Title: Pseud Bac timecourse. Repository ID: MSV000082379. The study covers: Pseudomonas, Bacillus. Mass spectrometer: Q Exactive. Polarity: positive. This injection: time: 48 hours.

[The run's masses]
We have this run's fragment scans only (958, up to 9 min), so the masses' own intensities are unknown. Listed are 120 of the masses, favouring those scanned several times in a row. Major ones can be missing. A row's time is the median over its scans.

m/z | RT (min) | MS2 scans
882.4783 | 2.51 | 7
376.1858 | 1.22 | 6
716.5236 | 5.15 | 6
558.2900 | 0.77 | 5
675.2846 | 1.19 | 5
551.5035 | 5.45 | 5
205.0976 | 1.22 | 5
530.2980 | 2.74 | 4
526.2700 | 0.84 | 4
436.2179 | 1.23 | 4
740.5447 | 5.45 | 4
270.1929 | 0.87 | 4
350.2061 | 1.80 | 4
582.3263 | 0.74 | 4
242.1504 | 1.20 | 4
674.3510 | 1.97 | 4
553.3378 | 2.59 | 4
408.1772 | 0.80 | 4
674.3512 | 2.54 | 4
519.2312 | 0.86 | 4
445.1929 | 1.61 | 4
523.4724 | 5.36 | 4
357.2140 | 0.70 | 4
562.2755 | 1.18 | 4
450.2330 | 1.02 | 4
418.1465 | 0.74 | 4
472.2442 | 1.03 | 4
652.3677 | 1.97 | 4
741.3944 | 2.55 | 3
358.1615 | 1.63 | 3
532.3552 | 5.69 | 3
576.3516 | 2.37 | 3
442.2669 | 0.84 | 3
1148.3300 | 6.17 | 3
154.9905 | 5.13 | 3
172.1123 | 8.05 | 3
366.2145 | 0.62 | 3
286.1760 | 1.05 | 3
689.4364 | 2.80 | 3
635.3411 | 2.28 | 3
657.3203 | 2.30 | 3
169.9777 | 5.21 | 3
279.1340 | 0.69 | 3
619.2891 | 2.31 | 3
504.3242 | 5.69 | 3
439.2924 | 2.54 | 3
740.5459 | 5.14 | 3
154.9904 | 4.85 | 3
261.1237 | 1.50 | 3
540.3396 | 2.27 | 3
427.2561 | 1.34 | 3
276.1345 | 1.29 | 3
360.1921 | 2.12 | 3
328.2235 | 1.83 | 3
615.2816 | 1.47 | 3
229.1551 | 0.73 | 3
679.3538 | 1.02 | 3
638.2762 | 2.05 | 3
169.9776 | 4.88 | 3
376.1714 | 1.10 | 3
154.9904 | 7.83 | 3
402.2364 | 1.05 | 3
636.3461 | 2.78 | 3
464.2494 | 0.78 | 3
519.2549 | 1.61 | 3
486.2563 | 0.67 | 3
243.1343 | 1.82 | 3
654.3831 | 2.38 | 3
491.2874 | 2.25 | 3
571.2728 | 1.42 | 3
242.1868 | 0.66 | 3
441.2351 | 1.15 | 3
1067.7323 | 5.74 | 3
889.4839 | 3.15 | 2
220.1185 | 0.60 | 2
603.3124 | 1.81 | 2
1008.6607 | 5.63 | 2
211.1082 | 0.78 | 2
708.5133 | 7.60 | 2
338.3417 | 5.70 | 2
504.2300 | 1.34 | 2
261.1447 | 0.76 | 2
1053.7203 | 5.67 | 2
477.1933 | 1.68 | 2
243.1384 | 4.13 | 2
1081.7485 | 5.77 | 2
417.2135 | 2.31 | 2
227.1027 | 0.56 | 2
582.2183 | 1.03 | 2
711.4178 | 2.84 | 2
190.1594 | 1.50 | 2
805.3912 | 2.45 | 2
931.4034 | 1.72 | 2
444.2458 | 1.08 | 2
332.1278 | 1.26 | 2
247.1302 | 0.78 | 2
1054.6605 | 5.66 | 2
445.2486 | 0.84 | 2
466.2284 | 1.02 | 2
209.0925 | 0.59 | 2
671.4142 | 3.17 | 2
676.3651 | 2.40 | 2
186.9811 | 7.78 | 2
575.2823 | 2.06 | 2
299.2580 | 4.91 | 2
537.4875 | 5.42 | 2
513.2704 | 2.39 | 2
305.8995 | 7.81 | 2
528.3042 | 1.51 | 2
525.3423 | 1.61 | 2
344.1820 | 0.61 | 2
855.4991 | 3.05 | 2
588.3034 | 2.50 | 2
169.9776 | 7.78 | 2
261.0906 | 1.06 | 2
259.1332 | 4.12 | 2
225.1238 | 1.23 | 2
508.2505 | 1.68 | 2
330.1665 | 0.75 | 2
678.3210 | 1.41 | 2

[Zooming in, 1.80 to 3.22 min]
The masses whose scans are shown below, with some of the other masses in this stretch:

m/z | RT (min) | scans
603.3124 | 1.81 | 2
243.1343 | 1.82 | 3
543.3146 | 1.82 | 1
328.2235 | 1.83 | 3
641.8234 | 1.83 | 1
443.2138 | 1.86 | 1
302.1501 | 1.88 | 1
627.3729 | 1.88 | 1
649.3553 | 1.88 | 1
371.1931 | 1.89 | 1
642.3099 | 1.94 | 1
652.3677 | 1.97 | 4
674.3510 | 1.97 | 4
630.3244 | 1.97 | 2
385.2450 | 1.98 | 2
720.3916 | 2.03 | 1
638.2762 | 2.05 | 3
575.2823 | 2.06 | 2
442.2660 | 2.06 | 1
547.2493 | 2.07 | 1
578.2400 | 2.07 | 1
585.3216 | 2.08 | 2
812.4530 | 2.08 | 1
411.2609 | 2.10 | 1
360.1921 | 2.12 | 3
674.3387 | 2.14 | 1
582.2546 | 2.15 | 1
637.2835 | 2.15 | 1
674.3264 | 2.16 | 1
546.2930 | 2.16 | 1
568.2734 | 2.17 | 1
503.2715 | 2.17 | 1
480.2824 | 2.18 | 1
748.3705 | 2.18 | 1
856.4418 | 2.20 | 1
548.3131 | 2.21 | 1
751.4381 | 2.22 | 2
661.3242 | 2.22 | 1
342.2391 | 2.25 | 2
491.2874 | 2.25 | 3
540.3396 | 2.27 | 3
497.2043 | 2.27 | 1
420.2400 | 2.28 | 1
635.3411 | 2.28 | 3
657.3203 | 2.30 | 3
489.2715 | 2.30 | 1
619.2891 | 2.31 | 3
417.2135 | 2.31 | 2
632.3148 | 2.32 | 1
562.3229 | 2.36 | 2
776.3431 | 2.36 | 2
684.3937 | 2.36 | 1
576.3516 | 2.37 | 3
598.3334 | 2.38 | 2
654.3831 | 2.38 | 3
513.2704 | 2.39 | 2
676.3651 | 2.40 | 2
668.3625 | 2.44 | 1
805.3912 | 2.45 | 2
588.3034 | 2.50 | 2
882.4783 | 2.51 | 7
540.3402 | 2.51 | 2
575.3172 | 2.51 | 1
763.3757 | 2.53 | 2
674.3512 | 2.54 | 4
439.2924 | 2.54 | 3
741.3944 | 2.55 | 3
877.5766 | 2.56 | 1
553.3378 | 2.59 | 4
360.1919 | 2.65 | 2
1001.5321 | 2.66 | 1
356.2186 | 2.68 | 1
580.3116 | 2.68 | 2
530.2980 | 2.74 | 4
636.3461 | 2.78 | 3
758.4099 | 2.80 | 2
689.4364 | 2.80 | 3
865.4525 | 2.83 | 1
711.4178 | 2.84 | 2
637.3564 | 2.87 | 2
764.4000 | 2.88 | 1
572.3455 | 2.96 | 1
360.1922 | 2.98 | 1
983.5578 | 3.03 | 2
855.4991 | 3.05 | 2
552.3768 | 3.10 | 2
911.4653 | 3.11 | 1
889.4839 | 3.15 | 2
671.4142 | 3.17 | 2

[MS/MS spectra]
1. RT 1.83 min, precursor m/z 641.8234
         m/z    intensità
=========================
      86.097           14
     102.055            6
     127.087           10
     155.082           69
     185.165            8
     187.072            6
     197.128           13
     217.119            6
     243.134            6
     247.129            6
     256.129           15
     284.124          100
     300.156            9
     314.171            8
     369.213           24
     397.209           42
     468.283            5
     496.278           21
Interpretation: By mass alone: 155.082 C7H11N2O2+, 127.087 C6H11N2O+, 102.055 C4H8NO2+, 86.097 C5H12N+.

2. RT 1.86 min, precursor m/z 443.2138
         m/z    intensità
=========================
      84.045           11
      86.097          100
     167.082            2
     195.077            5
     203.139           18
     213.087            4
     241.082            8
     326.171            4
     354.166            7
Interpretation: Best ion formula, uncertain: C19H31N4O8+.
Fragment ions:
354.166: C16H24N3O6+ (C3H7NO2 lost)
241.082: C10H13N2O5+
203.139: C9H19N2O3+
195.077: C9H11N2O3+
86.097: C5H12N+
84.045: C4H6NO+

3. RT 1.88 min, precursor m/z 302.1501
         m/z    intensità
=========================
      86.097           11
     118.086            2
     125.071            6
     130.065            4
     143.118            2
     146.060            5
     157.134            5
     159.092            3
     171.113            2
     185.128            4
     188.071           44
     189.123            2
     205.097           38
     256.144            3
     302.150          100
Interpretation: [M+H]+ of C16H19N3O3; a weak lead is prolyltryptophan, O=C(O)C(Cc1c[nH]c2ccccc12)NC(=O)C1CCCN1 or something close to it. Likely class: Carboxylic acids and derivatives.
Fragment ions:
302.150: precursor
256.144: C15H18N3O+ (CH2O2 lost)
205.097: C11H13N2O2+ (C5H7NO lost)
188.071: C11H10NO2+ (C5H10N2O lost)
171.113: C8H15N2O2+ (C8H5NO lost)
159.092: C10H11N2+ (C6H9NO3 lost)
146.060: C9H8NO+ (C7H12N2O2 lost)
143.118: C7H15N2O+ (C9H5NO2 lost)
130.065: C9H8N+ (C7H12N2O3 lost)
125.071: C6H9N2O+ (C10H11NO2 lost)
118.086: C5H12NO2+ (C11H8N2O lost)
86.097: C5H12N+

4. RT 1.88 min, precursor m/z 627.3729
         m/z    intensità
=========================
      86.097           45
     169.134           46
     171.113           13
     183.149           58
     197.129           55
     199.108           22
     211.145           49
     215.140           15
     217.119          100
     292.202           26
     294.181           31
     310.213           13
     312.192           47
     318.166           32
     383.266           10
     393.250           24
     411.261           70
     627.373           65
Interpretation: [M+H]+ of C29H50N6O9; a weak lead is CCC(C)C(NC(=O)C1CCCN1C(=O)C(N)C(C)C)C(=O)NC(C(=O)N1CCCC1C(=O)NC(C(=O)O)C(C)O)C(C)O or something close to it. Likely class: Polypeptides.
Candidates for C29H50N6O9 [M+H]+, with the chance of each:
CCC(C)C(NC(=O)C1CCCN1C(=O)C(N)C(C)C)C(=O)NC(C(=O)N1CCCC1C(=O)NC(C(=O)O)C(C)O)C(C)O 0.26
CC(C)CC(NC(=O)C1CCCN1C(=O)C(N)C(C)C)C(=O)NC(C(=O)N1CCCC1C(=O)NC(C(=O)O)C(C)O)C(C)O (in silico) 0.06
other 0.68
Fragment ions:
627.373: precursor
318.166: C13H24N3O6+
312.192: C15H26N3O4+
310.213: C16H28N3O3+
294.181: C15H24N3O3+
292.202: C16H26N3O2+
217.119: C9H17N2O4+
215.140: C10H19N2O3+
211.145: C11H19N2O2+
199.108: C9H15N2O3+
197.129: C10H17N2O2+
183.149: C10H19N2O+
171.113: C8H15N2O2+
169.134: C9H17N2O+
86.097: C5H12N+

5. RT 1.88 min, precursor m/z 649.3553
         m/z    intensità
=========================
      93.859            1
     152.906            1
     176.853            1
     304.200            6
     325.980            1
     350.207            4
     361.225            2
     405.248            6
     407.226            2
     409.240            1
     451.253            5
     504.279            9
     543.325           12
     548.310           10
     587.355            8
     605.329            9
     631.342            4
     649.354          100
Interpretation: Appears at about the same time as scan 4, and the two masses fit one molecule, C29H50N6O9, as [M+H]+ there and [M+Na]+ here. [M+Na]+ of C29H50N6O9; a weak lead is CCC(C)C(NC(=O)C1CCCN1C(=O)C(N)C(C)C)C(=O)NC(C(=O)N1CCCC1C(=O)NC(C(=O)O)C(C)O)C(C)O or something close to it. Likely class: Polypeptides.
Candidates for C29H50N6O9 [M+Na]+, with the chance of each:
CCC(C)C(NC(=O)C1CCCN1C(=O)C(N)C(C)C)C(=O)NC(C(=O)N1CCCC1C(=O)NC(C(=O)O)C(C)O)C(C)O 0.18
other 0.82
Fragment ions:
649.354: precursor
631.342: C29H48N6NaO8+ (H2O lost)
587.355: C28H48N6NaO6+ (CH2O3 lost)
548.310: C27H42N5O7+
504.279: C23H39N5NaO6+ (C6H11NO3 lost)
350.207: C18H28N3O4+
304.200: C15H27N3NaO2+

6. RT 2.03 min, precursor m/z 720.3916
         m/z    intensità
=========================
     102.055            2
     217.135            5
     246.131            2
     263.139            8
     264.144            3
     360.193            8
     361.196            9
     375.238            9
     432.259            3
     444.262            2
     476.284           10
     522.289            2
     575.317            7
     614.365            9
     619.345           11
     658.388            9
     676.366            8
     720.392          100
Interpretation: C32H55N7NaO10+; most likely C32H55N7O10 as [M+Na]+. No structure assigned. Likely class: Polypeptides. This scan alone may not settle the call.
Fragment ions:
720.392: precursor
263.139: C14H19N2O3+
102.055: C4H8NO2+

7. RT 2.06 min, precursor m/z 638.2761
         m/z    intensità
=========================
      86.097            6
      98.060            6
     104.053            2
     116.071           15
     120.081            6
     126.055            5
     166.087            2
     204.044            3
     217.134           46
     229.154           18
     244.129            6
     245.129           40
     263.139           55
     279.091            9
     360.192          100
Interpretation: By mass alone: 126.055 C6H8NO2+, 120.081 C8H10N+, 116.071 C5H10NO2+, 98.060 C5H8NO+, 86.097 C5H12N+. Formula candidates: C26H44N3O15+, score 0.08.

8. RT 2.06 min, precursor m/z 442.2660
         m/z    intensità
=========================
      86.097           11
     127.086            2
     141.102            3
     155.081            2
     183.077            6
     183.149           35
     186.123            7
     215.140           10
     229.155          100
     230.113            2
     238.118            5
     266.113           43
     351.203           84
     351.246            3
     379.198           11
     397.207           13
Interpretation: Best ion formula, uncertain: C20H36N5O6+.
Fragment ions:
397.207: C18H29N4O6+ (C2H7N lost)
379.198: C18H27N4O5+
351.203: C17H27N4O4+ (C3H9NO2 lost)
266.113: C12H16N3O4+ (C8H20N2O2 lost)
238.118: C11H16N3O3+
229.155: C11H21N2O3+
215.140: C10H19N2O3+
186.123: C8H16N3O2+
183.149: C10H19N2O+
183.077: C8H11N2O3+
86.097: C5H12N+

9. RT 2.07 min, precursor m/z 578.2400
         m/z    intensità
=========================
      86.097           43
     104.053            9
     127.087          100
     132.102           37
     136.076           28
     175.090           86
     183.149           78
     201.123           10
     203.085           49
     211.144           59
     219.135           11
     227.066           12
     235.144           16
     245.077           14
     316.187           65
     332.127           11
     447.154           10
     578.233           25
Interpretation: By mass alone: 136.076 C8H10NO+, 127.087 C6H11N2O+, 86.097 C5H12N+.

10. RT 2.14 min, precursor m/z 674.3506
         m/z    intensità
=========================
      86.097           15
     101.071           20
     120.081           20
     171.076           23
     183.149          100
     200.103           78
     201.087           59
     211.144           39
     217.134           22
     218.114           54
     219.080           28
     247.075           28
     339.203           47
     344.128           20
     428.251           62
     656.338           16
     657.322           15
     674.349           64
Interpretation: [M+H]+ of C32H47N7O9; a weak lead is CC(C)C(NC(=O)C(CO)NC(=O)C(CCC(N)=O)NC(=O)C1CCCN1C(=O)C1CCCN1C(=O)C(N)Cc1ccccc1)C(=O)O or something close to it. Likely class: Polypeptides. This scan alone may not settle the call.
Fragment ions:
674.349: precursor
657.322: C32H45N6O9+ (NH3 lost)
428.251: C19H34N5O6+
344.128: C22H18NO3+
247.075: C17H11O2+
219.080: C16H11O+
218.114: C8H16N3O4+
217.134: C13H17N2O+
211.144: C11H19N2O2+
201.087: C8H13N2O4+
200.103: C8H14N3O3+
183.149: C10H19N2O+
171.076: C7H11N2O3+
120.081: C8H10N+
101.071: C4H9N2O+
86.097: C5H12N+

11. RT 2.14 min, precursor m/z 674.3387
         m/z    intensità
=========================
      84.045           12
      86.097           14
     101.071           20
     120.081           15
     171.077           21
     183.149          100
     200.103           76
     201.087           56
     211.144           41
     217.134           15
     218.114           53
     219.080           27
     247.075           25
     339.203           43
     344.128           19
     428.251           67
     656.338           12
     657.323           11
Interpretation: By mass alone: 171.077 C7H11N2O3+, 120.081 C8H10N+, 101.071 C4H9N2O+, 86.097 C5H12N+, 84.045 C4H6NO+.

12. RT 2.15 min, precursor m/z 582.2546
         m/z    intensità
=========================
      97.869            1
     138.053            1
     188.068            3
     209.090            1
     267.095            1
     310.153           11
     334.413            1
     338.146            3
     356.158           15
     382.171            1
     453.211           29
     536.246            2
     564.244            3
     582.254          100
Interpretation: [M+Na]+ of C27H37N5O8; probably CC(N)C(=O)N1CCCC1C(=O)NC(Cc1ccccc1)C(=O)N1CCCC1C(=O)NC(CCC(=O)O)C(=O)O or a near isomer.
Fragment ions:
582.254: precursor
564.244: C27H35N5NaO7+ (H2O lost)
536.246: C26H35N5NaO6+ (CH2O2 lost)
453.211: C22H30N4NaO5+ (C5H7NO3 lost)
310.153: C16H21N3NaO2+
209.090: C8H14N2NaO3+
188.068: C9H11NNaO2+
138.053: C5H9NNaO2+

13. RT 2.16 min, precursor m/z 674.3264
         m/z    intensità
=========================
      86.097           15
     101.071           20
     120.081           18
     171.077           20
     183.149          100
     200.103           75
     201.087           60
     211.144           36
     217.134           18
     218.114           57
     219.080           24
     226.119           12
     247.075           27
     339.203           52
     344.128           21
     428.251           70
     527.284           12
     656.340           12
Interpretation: By mass alone: 171.077 C7H11N2O3+, 120.081 C8H10N+, 101.071 C4H9N2O+, 86.097 C5H12N+.

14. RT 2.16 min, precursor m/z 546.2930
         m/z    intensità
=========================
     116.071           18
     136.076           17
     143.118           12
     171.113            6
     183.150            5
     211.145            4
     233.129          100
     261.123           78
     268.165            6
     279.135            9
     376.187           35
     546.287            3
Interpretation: [M+H]+ of C27H39N5O7; a weak lead is CC(N)C(=O)NC(C(=O)N1CCCC1C(=O)NC(Cc1ccc(O)cc1)C(=O)N1CCCC1C(=O)O)C(C)C or something close to it. Likely class: Polypeptides.
Fragment ions:
546.287: precursor
376.187: C19H26N3O5+ (C8H14N2O2 lost)
279.135: C14H19N2O4+
268.165: C13H22N3O3+
261.123: C14H17N2O3+
233.129: C13H17N2O2+
183.150: C10H19N2O+
171.113: C8H15N2O2+
143.118: C7H15N2O+
136.076: C8H10NO+
116.071: C5H10NO2+

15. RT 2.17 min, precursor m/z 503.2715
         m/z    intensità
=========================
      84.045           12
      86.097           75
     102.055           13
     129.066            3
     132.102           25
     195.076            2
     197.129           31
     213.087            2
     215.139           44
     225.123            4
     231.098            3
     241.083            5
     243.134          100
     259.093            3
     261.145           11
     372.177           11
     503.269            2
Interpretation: [M+H]+ of C22H38N4O9; a weak lead is CC(C)CC(N)C(=O)NC(CCC(=O)O)C(=O)NC(CCC(=O)O)C(=O)NC(CC(C)C)C(=O)O or something close to it. Likely class: Polypeptides.
Candidates for C22H38N4O9 [M+H]+, with the chance of each:
CC(C)CC(N)C(=O)NC(CCC(=O)O)C(=O)NC(CCC(=O)O)C(=O)NC(CC(C)C)C(=O)O 0.34
other 0.66
Fragment ions:
503.269: precursor
372.177: C16H26N3O7+ (C6H13NO2 lost)
261.145: C11H21N2O5+
243.134: C11H19N2O4+
241.083: C10H13N2O5+
215.139: C10H19N2O3+
197.129: C10H17N2O2+
132.102: C6H14NO2+
102.055: C4H8NO2+
86.097: C5H12N+
84.045: C4H6NO+

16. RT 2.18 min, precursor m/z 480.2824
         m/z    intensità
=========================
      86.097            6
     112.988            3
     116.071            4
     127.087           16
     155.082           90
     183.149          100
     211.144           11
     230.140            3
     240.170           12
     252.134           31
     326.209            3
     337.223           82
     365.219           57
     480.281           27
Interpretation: [M+H]+ of C23H37N5O6; a weak lead is CCC(C)C(NC(=O)C1CCCN1C(=O)CNC(=O)C1CCCN1)C(=O)N1CCCC1C(=O)O or something close to it. Likely class: Polypeptides.
Fragment ions:
480.281: precursor
365.219: C18H29N4O4+ (C5H9NO2 lost)
337.223: C17H29N4O3+ (C6H9NO3 lost)
252.134: C12H18N3O3+
240.170: C12H22N3O2+
211.144: C11H19N2O2+
183.149: C10H19N2O+
155.082: C7H11N2O2+
127.087: C6H11N2O+
86.097: C5H12N+

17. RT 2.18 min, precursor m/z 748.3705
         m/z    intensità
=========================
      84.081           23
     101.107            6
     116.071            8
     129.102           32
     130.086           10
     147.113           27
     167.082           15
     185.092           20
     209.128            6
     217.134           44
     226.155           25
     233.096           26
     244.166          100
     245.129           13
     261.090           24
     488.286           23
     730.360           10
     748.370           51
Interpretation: [M+H]+ of C35H53N7O9S; probably CSCCC(NC(=O)C(N)CCC(=O)O)C(=O)N1CCCC1C(=O)NC(Cc1ccccc1)C(=O)N1CCCC1C(=O)NC(CCCCN)C(=O)O or a near isomer. Likely class: Polypeptides.
Fragment ions:
748.370: precursor
730.360: C35H52N7O8S+ (H2O lost)
245.129: C14H17N2O2+
244.166: C11H22N3O3+
226.155: C11H20N3O2+
217.134: C13H17N2O+
209.128: C11H17N2O2+
185.092: C8H13N2O3+
167.082: C8H11N2O2+
147.113: C6H15N2O2+
130.086: C6H12NO2+
129.102: C6H13N2O+
116.071: C5H10NO2+
101.107: C5H13N2+
84.081: C5H10N+

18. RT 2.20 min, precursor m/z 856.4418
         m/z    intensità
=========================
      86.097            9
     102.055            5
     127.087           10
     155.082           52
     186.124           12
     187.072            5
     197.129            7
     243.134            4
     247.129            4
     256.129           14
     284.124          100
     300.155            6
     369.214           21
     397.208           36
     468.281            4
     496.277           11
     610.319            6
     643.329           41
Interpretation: C37H62N9O14+; most likely C37H61N9O14 as [M+H]+. No structure assigned. Likely class: Carboxylic acids and derivatives.
Fragment ions:
300.155: C13H22N3O5+
284.124: C12H18N3O5+
256.129: C11H18N3O4+
247.129: C10H19N2O5+
243.134: C11H19N2O4+
197.129: C10H17N2O2+
187.072: C7H11N2O4+
186.124: C8H16N3O2+
155.082: C7H11N2O2+
127.087: C6H11N2O+
102.055: C4H8NO2+
86.097: C5H12N+

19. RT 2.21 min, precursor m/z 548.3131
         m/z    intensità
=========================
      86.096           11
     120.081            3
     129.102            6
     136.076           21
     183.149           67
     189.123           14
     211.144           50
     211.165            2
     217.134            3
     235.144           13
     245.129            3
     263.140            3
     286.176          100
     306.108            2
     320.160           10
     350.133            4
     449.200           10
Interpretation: By mass alone: 129.102 C6H13N2O+, 86.096 C5H12N+. Formula candidates: C32H42N3O5+, score 0.24.

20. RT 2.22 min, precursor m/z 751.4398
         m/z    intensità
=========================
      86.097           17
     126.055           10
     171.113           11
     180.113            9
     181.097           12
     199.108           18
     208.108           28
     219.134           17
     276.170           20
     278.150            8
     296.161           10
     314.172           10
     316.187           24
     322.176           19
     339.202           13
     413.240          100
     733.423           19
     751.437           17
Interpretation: By mass alone: 171.113 C8H15N2O2+, 126.055 C6H8NO2+, 86.097 C5H12N+.

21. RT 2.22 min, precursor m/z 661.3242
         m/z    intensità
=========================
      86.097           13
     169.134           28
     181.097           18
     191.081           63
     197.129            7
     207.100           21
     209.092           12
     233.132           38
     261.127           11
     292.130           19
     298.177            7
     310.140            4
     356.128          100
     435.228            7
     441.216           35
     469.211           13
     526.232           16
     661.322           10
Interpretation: By mass alone: 169.134 C9H17N2O+, 86.097 C5H12N+.

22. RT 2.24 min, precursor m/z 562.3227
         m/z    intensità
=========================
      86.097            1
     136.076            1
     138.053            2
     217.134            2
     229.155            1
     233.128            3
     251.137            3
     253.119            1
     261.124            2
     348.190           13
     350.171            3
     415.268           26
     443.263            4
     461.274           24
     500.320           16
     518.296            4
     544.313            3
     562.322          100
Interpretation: [M+Na]+ of C26H45N5O7; a weak lead is CCC(C)C(N)C(=O)N1CCCC1C(=O)N1CCCC1C(=O)NC(CC(C)C)C(=O)NC(C(=O)O)C(C)O or something close to it. Likely class: Polypeptides.
Candidates for C26H45N5O7 [M+Na]+, with the chance of each:
CCC(C)C(N)C(=O)N1CCCC1C(=O)N1CCCC1C(=O)NC(CC(C)C)C(=O)NC(C(=O)O)C(C)O 0.26
CCC(C)C(N)C(=O)N1CCCC1C(=O)N1CCCC1C(=O)NC(C(=O)NC(C(=O)O)C(C)O)C(C)CC (in silico) 0.05
CC(C)CC(N)C(=O)N1CCCC1C(=O)N1CCCC1C(=O)NC(CC(C)C)C(=O)NC(C(=O)O)C(C)O (in silico) 0.03
CCC(C)C(NC(=O)C1CCCN1C(=O)C1CCCN1C(=O)C(N)CC(C)C)C(=O)NC(C(=O)O)C(C)O (in silico) 0.03
other 0.63
Fragment ions:
562.322: precursor
544.313: C26H43N5NaO6+ (H2O lost)
500.320: C25H43N5NaO4+ (CH2O3 lost)
461.274: C22H38N4NaO5+ (C4H7NO2 lost)
443.263: C22H36N4NaO4+ (C4H9NO3 lost)
350.171: C17H24N3O5+
261.124: C14H17N2O3+
251.137: C11H20N2NaO3+
229.155: C11H21N2O3+
217.134: C13H17N2O+
138.053: C5H9NNaO2+
86.097: C5H12N+

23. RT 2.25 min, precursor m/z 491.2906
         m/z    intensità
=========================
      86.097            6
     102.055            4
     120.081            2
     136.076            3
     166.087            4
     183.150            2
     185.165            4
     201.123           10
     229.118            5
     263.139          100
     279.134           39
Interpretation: Formula candidates: C30H39N2O4+, score 0.72. If right, neutral C30H38N2O4, [M+H]+. If C30H39N2O4+: fragment formulas: 279.134 C14H19N2O4+, 263.139 C14H19N2O3+, 229.118 C10H17N2O4+, 201.123 C9H17N2O3+, 185.165 C10H21N2O+, 166.087 C9H12NO2+, 102.055 C4H8NO2+, 86.097 C5H12N+.

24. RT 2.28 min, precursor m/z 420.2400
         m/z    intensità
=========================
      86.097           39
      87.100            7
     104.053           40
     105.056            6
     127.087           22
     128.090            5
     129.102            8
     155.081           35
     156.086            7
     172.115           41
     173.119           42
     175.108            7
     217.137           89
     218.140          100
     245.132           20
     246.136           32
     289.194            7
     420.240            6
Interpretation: By mass alone: 127.087 C6H11N2O+, 86.097 C5H12N+.

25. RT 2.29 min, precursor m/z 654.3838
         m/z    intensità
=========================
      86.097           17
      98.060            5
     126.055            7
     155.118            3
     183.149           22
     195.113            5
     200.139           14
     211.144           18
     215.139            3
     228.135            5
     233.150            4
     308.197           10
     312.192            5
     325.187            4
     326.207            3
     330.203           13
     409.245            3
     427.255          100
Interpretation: [M+H]+ of C30H51N7O9; a weak lead is CCC(C)C(NC(=O)C(N)CC(N)=O)C(=O)N1CCCC1C(=O)N1CCCC1C(=O)NC(CC(C)C)C(=O)NC(C(=O)O)C(C)O or something close to it. Likely class: Polypeptides.
Fragment ions:
427.255: C20H35N4O6+
312.192: C15H26N3O4+
308.197: C16H26N3O3+
228.135: C10H18N3O3+
211.144: C11H19N2O2+
200.139: C9H18N3O2+
195.113: C10H15N2O2+
183.149: C10H19N2O+
126.055: C6H8NO2+
98.060: C5H8NO+
86.097: C5H12N+

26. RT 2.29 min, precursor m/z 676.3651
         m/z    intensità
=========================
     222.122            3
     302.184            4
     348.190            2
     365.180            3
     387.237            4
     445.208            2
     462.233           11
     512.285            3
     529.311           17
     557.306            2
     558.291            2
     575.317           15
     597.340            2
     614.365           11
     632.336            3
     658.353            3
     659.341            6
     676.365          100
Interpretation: Appears at about the same time as scan 25, and the two masses fit one molecule, C30H51N7O9, as [M+H]+ there and [M+Na]+ here. [M+Na]+ of C30H51N7O9; a weak lead is CCC(C)C(NC(=O)C(N)CC(N)=O)C(=O)N1CCCC1C(=O)N1CCCC1C(=O)NC(CC(C)C)C(=O)NC(C(=O)O)C(C)O or something close to it. Likely class: Polypeptides.
Fragment ions:
676.365: precursor
659.341: C30H48N6NaO9+ (NH3 lost)
658.353: C30H49N7NaO8+ (H2O lost)
632.336: C28H47N7NaO8+ (C2H4O lost)
614.365: C29H49N7NaO6+ (CH2O3 lost)
597.340: C29H46N6NaO6+ (CH5NO3 lost)
557.306: C26H42N6NaO6+ (C4H9NO3 lost)
302.184: C15H25N3NaO2+
222.122: C9H17N3NaO2+

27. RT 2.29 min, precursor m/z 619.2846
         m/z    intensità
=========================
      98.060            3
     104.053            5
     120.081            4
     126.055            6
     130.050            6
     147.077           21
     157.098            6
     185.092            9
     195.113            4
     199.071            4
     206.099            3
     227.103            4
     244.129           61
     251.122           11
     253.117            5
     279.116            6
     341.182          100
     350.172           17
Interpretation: By mass alone: 157.098 C7H13N2O2+, 147.077 C5H11N2O3+, 130.050 C5H8NO3+.

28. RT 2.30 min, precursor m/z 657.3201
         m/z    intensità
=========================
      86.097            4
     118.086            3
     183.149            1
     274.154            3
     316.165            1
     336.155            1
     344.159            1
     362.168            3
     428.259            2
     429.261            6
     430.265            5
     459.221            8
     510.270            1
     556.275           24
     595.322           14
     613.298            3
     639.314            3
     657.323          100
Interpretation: By mass alone: 118.086 C5H12NO2+, 86.097 C5H12N+.

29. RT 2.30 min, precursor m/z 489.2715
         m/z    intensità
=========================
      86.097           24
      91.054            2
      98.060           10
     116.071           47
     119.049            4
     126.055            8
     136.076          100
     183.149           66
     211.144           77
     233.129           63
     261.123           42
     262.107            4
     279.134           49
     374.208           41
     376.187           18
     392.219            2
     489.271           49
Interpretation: [M+H]+ of C25H36N4O6; a weak lead is CC(C)CC(N)C(=O)N1CCCC1C(=O)NC(Cc1ccc(O)cc1)C(=O)N1CCCC1C(=O)O or something close to it. Likely class: Polypeptides.
Candidates for C25H36N4O6 [M+H]+, with the chance of each:
CC(C)CC(N)C(=O)N1CCCC1C(=O)NC(Cc1ccc(O)cc1)C(=O)N1CCCC1C(=O)O 0.34
CCC(C)C(N)C(=O)N1CCCC1C(=O)NC(Cc1ccc(O)cc1)C(=O)N1CCCC1C(=O)O (in silico) 0.06
other 0.60
Fragment ions:
489.271: precursor
376.187: C19H26N3O5+ (C6H11NO lost)
374.208: C20H28N3O4+ (C5H9NO2 lost)
279.134: C14H19N2O4+
261.123: C14H17N2O3+
233.129: C13H17N2O2+
211.144: C11H19N2O2+
183.149: C10H19N2O+
136.076: C8H10NO+
126.055: C6H8NO2+
116.071: C5H10NO2+
98.060: C5H8NO+
86.097: C5H12N+

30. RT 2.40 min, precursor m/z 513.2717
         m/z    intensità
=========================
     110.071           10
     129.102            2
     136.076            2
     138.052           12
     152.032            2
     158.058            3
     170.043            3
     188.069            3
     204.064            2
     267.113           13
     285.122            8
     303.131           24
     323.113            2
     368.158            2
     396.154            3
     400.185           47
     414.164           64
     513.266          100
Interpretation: C25H38N4NaO6+; most likely C25H38N4O6 as [M+Na]+. No structure assigned. This scan alone may not settle the call.
Candidates for C25H38N4O6 [M+Na]+, with the chance of each:
tyrosyl-l-valyl-l-prolyl-l-leucine, CC(C)CC(NC(=O)C1CCCN1C(=O)C(NC(=O)C(N)Cc1ccc(O)cc1)C(C)C)C(=O)O 0.16
other 0.84
Fragment ions:
513.266: precursor
414.164: C19H25N3NaO6+ (C6H13N lost)
400.185: C19H27N3NaO5+ (C6H11NO lost)
396.154: C19H23N3NaO5+ (C6H15NO lost)
285.122: C14H18N2NaO3+
267.113: C16H15N2O2+
188.069: C9H11NNaO2+
170.043: C5H9NNaO4+
158.058: C8H9NNaO+
138.052: C5H9NNaO2+
110.071: C5H8N3+

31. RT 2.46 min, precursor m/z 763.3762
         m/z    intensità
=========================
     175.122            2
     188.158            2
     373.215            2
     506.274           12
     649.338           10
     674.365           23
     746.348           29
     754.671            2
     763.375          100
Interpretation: C36H52N8NaO9+; most likely C36H52N8O9 as [M+Na]+. No structure assigned.
Fragment ions:
763.375: precursor
746.348: C36H49N7NaO9+ (NH3 lost)
649.338: C34H45N6O7+ (C2H7N2NaO2 lost)

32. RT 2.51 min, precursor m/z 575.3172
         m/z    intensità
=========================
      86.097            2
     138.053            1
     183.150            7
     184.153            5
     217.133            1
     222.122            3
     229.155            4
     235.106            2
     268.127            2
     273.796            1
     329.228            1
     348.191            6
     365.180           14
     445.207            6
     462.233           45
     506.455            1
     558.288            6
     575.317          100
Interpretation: [M+Na]+ of C26H44N6O7; a weak lead is CCC(C)C(NC(=O)C(N)CC(N)=O)C(=O)N1CCCC1C(=O)N1CCCC1C(=O)NC(CC(C)C)C(=O)O or something close to it. Likely class: Polypeptides.
Candidates for C26H44N6O7 [M+Na]+, with the chance of each:
CCC(C)C(NC(=O)C(N)CC(N)=O)C(=O)N1CCCC1C(=O)N1CCCC1C(=O)NC(CC(C)C)C(=O)O 0.43
CCC(C)C(NC(=O)C1CCCN1C(=O)C1CCCN1C(=O)C(NC(=O)C(N)CC(N)=O)C(C)CC)C(=O)O (in silico) 0.03
other 0.54
Fragment ions:
575.317: precursor
558.288: C26H41N5NaO7+ (NH3 lost)
462.233: C20H33N5NaO6+ (C6H11NO lost)
445.207: C20H30N4NaO6+ (C6H14N2O lost)
268.127: C10H19N3NaO4+
235.106: C10H16N2NaO3+
229.155: C11H21N2O3+
222.122: C9H17N3NaO2+
184.153: C6H19N5Na+
183.150: C10H19N2O+
86.097: C5H12N+

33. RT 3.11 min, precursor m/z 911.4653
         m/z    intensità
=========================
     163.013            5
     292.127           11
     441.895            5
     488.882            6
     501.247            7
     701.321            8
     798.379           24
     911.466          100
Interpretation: [M+Na]+ of C46H64N8O10; a weak lead is CCC(C)C(NC(=O)C1CCCN1C(=O)CNC(=O)C1CCCN1C(=O)C(Cc1ccccc1)NC(=O)C1CCCN1C(=O)C(Cc1ccc(O)cc1)NC(=O)C(N)C(C)C)C(=O)O or something close to it. Likely class: Carboxylic acids and derivatives. This scan alone may not settle the call.

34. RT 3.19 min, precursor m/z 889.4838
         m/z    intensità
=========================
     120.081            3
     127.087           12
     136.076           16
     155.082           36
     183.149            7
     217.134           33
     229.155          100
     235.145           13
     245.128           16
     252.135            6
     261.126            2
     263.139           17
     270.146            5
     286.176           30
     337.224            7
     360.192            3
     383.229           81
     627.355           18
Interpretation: Comes out with scan 33, and together they fit one molecule, C46H64N8O10, as [M+Na]+ there and [M+H]+ here. [M+H]+ of C46H64N8O10; a weak lead is CCC(C)C(NC(=O)C1CCCN1C(=O)CNC(=O)C1CCCN1C(=O)C(Cc1ccccc1)NC(=O)C1CCCN1C(=O)C(Cc1ccc(O)cc1)NC(=O)C(N)C(C)C)C(=O)O or something close to it. Likely class: Carboxylic acids and derivatives.
Candidates for C46H64N8O10 [M+H]+, with the chance of each:
CCC(C)C(NC(=O)C1CCCN1C(=O)CNC(=O)C1CCCN1C(=O)C(Cc1ccccc1)NC(=O)C1CCCN1C(=O)C(Cc1ccc(O)cc1)NC(=O)C(N)C(C)C)C(=O)O 0.23
CCC(C)C(NC(=O)C1CCCN1C(=O)CNC(=O)C1CCCN1C(=O)C(Cc1ccccc1)NC(=O)C1CCCN1C(=O)C(NC(=O)C(N)Cc1ccc(O)cc1)C(C)C)C(=O)O (in silico) 0.03
other 0.74
Fragment ions:
286.176: C13H24N3O4+
263.139: C14H19N2O3+
252.135: C12H18N3O3+
245.128: C14H17N2O2+
235.145: C13H19N2O2+
229.155: C11H21N2O3+
217.134: C13H17N2O+
183.149: C10H19N2O+
155.082: C7H11N2O2+
136.076: C8H10NO+
127.087: C6H11N2O+

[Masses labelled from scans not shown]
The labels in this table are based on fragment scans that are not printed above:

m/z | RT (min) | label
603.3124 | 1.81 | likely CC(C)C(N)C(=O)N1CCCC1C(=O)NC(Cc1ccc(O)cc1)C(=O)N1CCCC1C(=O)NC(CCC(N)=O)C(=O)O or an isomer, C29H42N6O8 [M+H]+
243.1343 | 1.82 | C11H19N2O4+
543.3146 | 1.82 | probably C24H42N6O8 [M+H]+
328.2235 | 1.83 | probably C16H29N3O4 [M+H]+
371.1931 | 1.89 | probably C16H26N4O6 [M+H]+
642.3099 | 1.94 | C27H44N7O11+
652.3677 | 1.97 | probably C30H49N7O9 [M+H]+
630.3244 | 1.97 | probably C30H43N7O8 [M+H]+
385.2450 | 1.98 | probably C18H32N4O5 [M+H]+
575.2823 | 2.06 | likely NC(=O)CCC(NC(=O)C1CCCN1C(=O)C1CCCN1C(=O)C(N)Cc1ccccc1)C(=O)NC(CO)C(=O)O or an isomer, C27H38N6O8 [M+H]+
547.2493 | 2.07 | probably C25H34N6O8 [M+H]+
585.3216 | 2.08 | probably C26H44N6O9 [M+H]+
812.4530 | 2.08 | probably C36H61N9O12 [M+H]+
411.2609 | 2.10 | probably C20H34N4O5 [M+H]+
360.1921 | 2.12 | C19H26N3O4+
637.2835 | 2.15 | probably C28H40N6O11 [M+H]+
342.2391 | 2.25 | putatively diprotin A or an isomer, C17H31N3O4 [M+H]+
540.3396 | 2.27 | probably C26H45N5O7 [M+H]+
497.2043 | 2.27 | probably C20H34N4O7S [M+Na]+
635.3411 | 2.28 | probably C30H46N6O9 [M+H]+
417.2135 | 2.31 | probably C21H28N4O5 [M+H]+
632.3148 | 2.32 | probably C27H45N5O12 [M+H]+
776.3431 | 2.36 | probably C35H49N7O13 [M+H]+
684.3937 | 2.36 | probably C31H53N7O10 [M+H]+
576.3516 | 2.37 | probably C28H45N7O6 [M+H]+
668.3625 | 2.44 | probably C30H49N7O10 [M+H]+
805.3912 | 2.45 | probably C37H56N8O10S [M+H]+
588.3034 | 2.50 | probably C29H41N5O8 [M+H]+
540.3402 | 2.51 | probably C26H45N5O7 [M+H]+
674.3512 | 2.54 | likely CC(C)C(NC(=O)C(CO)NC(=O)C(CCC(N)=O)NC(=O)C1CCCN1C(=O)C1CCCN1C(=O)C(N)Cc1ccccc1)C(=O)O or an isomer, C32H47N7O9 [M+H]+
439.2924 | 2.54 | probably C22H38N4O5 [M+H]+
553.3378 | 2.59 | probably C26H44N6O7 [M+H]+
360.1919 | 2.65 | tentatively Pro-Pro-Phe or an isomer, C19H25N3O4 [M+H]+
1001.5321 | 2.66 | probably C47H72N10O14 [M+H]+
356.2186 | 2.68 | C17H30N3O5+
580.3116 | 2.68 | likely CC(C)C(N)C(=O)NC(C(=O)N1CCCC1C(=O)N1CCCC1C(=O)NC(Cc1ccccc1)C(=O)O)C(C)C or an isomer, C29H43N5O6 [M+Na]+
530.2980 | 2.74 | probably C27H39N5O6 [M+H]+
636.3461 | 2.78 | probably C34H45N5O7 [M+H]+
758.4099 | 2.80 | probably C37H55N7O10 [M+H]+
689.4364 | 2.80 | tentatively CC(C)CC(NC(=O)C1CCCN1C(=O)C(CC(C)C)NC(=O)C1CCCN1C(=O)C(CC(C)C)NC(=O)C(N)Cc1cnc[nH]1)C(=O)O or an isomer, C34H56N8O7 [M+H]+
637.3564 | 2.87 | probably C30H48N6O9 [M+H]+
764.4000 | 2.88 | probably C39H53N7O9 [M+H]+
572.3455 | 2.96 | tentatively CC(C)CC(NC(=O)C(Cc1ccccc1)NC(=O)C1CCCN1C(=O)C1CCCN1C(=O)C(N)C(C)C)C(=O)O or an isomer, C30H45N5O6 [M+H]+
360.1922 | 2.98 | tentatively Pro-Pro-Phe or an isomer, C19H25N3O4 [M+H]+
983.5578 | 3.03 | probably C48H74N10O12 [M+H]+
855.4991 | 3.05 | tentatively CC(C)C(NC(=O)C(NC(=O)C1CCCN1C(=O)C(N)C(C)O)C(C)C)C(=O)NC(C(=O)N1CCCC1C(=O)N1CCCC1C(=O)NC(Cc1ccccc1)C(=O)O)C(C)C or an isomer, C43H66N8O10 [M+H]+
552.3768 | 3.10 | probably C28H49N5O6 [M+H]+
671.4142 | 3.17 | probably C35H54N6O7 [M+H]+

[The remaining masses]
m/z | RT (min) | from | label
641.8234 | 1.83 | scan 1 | unassigned
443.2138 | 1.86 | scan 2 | tentatively C19H31N4O8+
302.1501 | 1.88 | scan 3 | tentatively prolyltryptophan or an isomer, C16H19N3O3 [M+H]+
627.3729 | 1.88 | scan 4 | tentatively CCC(C)C(NC(=O)C1CCCN1C(=O)C(N)C(C)C)C(=O)NC(C(=O)N1CCCC1C(=O)NC(C(=O)O)C(C)O)C(C)O or an isomer, C29H50N6O9 [M+H]+
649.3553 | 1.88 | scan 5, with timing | probably [M+Na]+ of the molecule that gives 627.3729 (C29H50N6O9)
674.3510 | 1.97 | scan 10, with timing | tentatively CC(C)C(NC(=O)C(CO)NC(=O)C(CCC(N)=O)NC(=O)C1CCCN1C(=O)C1CCCN1C(=O)C(N)Cc1ccccc1)C(=O)O or an isomer, C32H47N7O9 [M+H]+, though it may just be [M+Na]+ of the molecule that gives 652.3677 (C30H49N7O9)
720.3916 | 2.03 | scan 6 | probably C32H55N7O10 [M+Na]+
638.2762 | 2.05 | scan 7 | unassigned
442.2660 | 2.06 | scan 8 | tentatively C20H36N5O6+
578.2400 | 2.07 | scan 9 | unassigned
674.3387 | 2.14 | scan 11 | unassigned
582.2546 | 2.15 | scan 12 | likely CC(N)C(=O)N1CCCC1C(=O)NC(Cc1ccccc1)C(=O)N1CCCC1C(=O)NC(CCC(=O)O)C(=O)O or an isomer, C27H37N5O8 [M+Na]+
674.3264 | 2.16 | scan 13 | unassigned
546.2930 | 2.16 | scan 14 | tentatively CC(N)C(=O)NC(C(=O)N1CCCC1C(=O)NC(Cc1ccc(O)cc1)C(=O)N1CCCC1C(=O)O)C(C)C or an isomer, C27H39N5O7 [M+H]+
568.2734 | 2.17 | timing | probably [M+Na]+ of the molecule that gives 546.2930 (C27H39N5O7)
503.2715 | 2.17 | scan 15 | tentatively CC(C)CC(N)C(=O)NC(CCC(=O)O)C(=O)NC(CCC(=O)O)C(=O)NC(CC(C)C)C(=O)O or an isomer, C22H38N4O9 [M+H]+
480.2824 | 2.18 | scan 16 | tentatively CCC(C)C(NC(=O)C1CCCN1C(=O)CNC(=O)C1CCCN1)C(=O)N1CCCC1C(=O)O or an isomer, C23H37N5O6 [M+H]+
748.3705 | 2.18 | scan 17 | likely CSCCC(NC(=O)C(N)CCC(=O)O)C(=O)N1CCCC1C(=O)NC(Cc1ccccc1)C(=O)N1CCCC1C(=O)NC(CCCCN)C(=O)O or an isomer, C35H53N7O9S [M+H]+
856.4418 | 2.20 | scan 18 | probably C37H61N9O14 [M+H]+
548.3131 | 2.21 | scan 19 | unassigned
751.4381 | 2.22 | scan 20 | unassigned
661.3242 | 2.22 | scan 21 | unassigned
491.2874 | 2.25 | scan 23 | unassigned
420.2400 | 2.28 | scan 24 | unassigned
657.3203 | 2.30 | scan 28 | unassigned
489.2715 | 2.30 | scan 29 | tentatively CC(C)CC(N)C(=O)N1CCCC1C(=O)NC(Cc1ccc(O)cc1)C(=O)N1CCCC1C(=O)O or an isomer, C25H36N4O6 [M+H]+
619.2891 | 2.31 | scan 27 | unassigned
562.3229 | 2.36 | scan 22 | tentatively CCC(C)C(N)C(=O)N1CCCC1C(=O)N1CCCC1C(=O)NC(CC(C)C)C(=O)NC(C(=O)O)C(C)O or an isomer, C26H45N5O7 [M+Na]+
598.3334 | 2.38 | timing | probably [M+Na]+ of the molecule that gives 576.3516 (C28H45N7O6)
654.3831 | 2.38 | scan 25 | tentatively CCC(C)C(NC(=O)C(N)CC(N)=O)C(=O)N1CCCC1C(=O)N1CCCC1C(=O)NC(CC(C)C)C(=O)NC(C(=O)O)C(C)O or an isomer, C30H51N7O9 [M+H]+
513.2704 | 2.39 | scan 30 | probably C25H38N4O6 [M+Na]+
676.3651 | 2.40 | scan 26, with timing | probably [M+Na]+ of the molecule that gives 654.3831 (C30H51N7O9)
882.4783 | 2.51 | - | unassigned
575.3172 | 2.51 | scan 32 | tentatively CCC(C)C(NC(=O)C(N)CC(N)=O)C(=O)N1CCCC1C(=O)N1CCCC1C(=O)NC(CC(C)C)C(=O)O or an isomer, C26H44N6O7 [M+Na]+
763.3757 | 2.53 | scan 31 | probably C36H52N8O9 [M+Na]+
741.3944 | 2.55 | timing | probably [M+H]+ of the molecule that gives 763.3757 (C36H52N8O9)
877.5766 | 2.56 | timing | probably [2M+H]+ of the molecule that gives 439.2924 (C22H38N4O5)
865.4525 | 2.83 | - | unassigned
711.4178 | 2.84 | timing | probably [M+Na]+ of the molecule that gives 689.4364 (C34H56N8O7)
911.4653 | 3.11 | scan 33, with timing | probably [M+Na]+ of the molecule that gives 889.4839 (C46H64N8O10)
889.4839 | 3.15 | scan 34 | tentatively CCC(C)C(NC(=O)C1CCCN1C(=O)CNC(=O)C1CCCN1C(=O)C(Cc1ccccc1)NC(=O)C1CCCN1C(=O)C(Cc1ccc(O)cc1)NC(=O)C(N)C(C)C)C(=O)O or an isomer, C46H64N8O10 [M+H]+

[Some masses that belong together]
- At 1.88 min, 2 masses probably come from one molecule, tentatively CCC(C)C(NC(=O)C1CCCN1C(=O)C(N)C(C)C)C(=O)NC(C(=O)N1CCCC1C(=O)NC(C(=O)O)C(C)O)C(C)O or an isomer (C29H50N6O9): 627.3729 [M+H]+ and 649.3553 [M+Na]+.
- At 2.16 min, 2 masses probably come from one molecule, tentatively CC(N)C(=O)NC(C(=O)N1CCCC1C(=O)NC(Cc1ccc(O)cc1)C(=O)N1CCCC1C(=O)O)C(C)C or an isomer (C27H39N5O7): 546.2930 [M+H]+ and 568.2734 [M+Na]+.
- At 2.37 min, 2 masses probably come from one molecule, C28H45N7O6: 576.3516 [M+H]+ and 598.3334 [M+Na]+.
- At 2.38 min, 2 masses probably come from one molecule, tentatively CCC(C)C(NC(=O)C(N)CC(N)=O)C(=O)N1CCCC1C(=O)N1CCCC1C(=O)NC(CC(C)C)C(=O)NC(C(=O)O)C(C)O or an isomer (C30H51N7O9): 654.3831 [M+H]+ and 676.3651 [M+Na]+.
- At 2.53 min, 2 masses probably come from one molecule, C36H52N8O9: 763.3757 [M+Na]+ and 741.3944 [M+H]+.
- At 2.54 min, 2 masses probably come from one molecule, C22H38N4O5: 439.2924 [M+H]+ and 877.5766 [2M+H]+.
- At 2.80 min, 2 masses probably come from one molecule, tentatively CC(C)CC(NC(=O)C1CCCN1C(=O)C(CC(C)C)NC(=O)C1CCCN1C(=O)C(CC(C)C)NC(=O)C(N)Cc1cnc[nH]1)C(=O)O or an isomer (C34H56N8O7): 689.4364 [M+H]+ and 711.4178 [M+Na]+.
- At 3.15 min, 2 masses probably come from one molecule, tentatively CCC(C)C(NC(=O)C1CCCN1C(=O)CNC(=O)C1CCCN1C(=O)C(Cc1ccccc1)NC(=O)C1CCCN1C(=O)C(Cc1ccc(O)cc1)NC(=O)C(N)C(C)C)C(=O)O or an isomer (C46H64N8O10): 889.4839 [M+H]+ and 911.4653 [M+Na]+.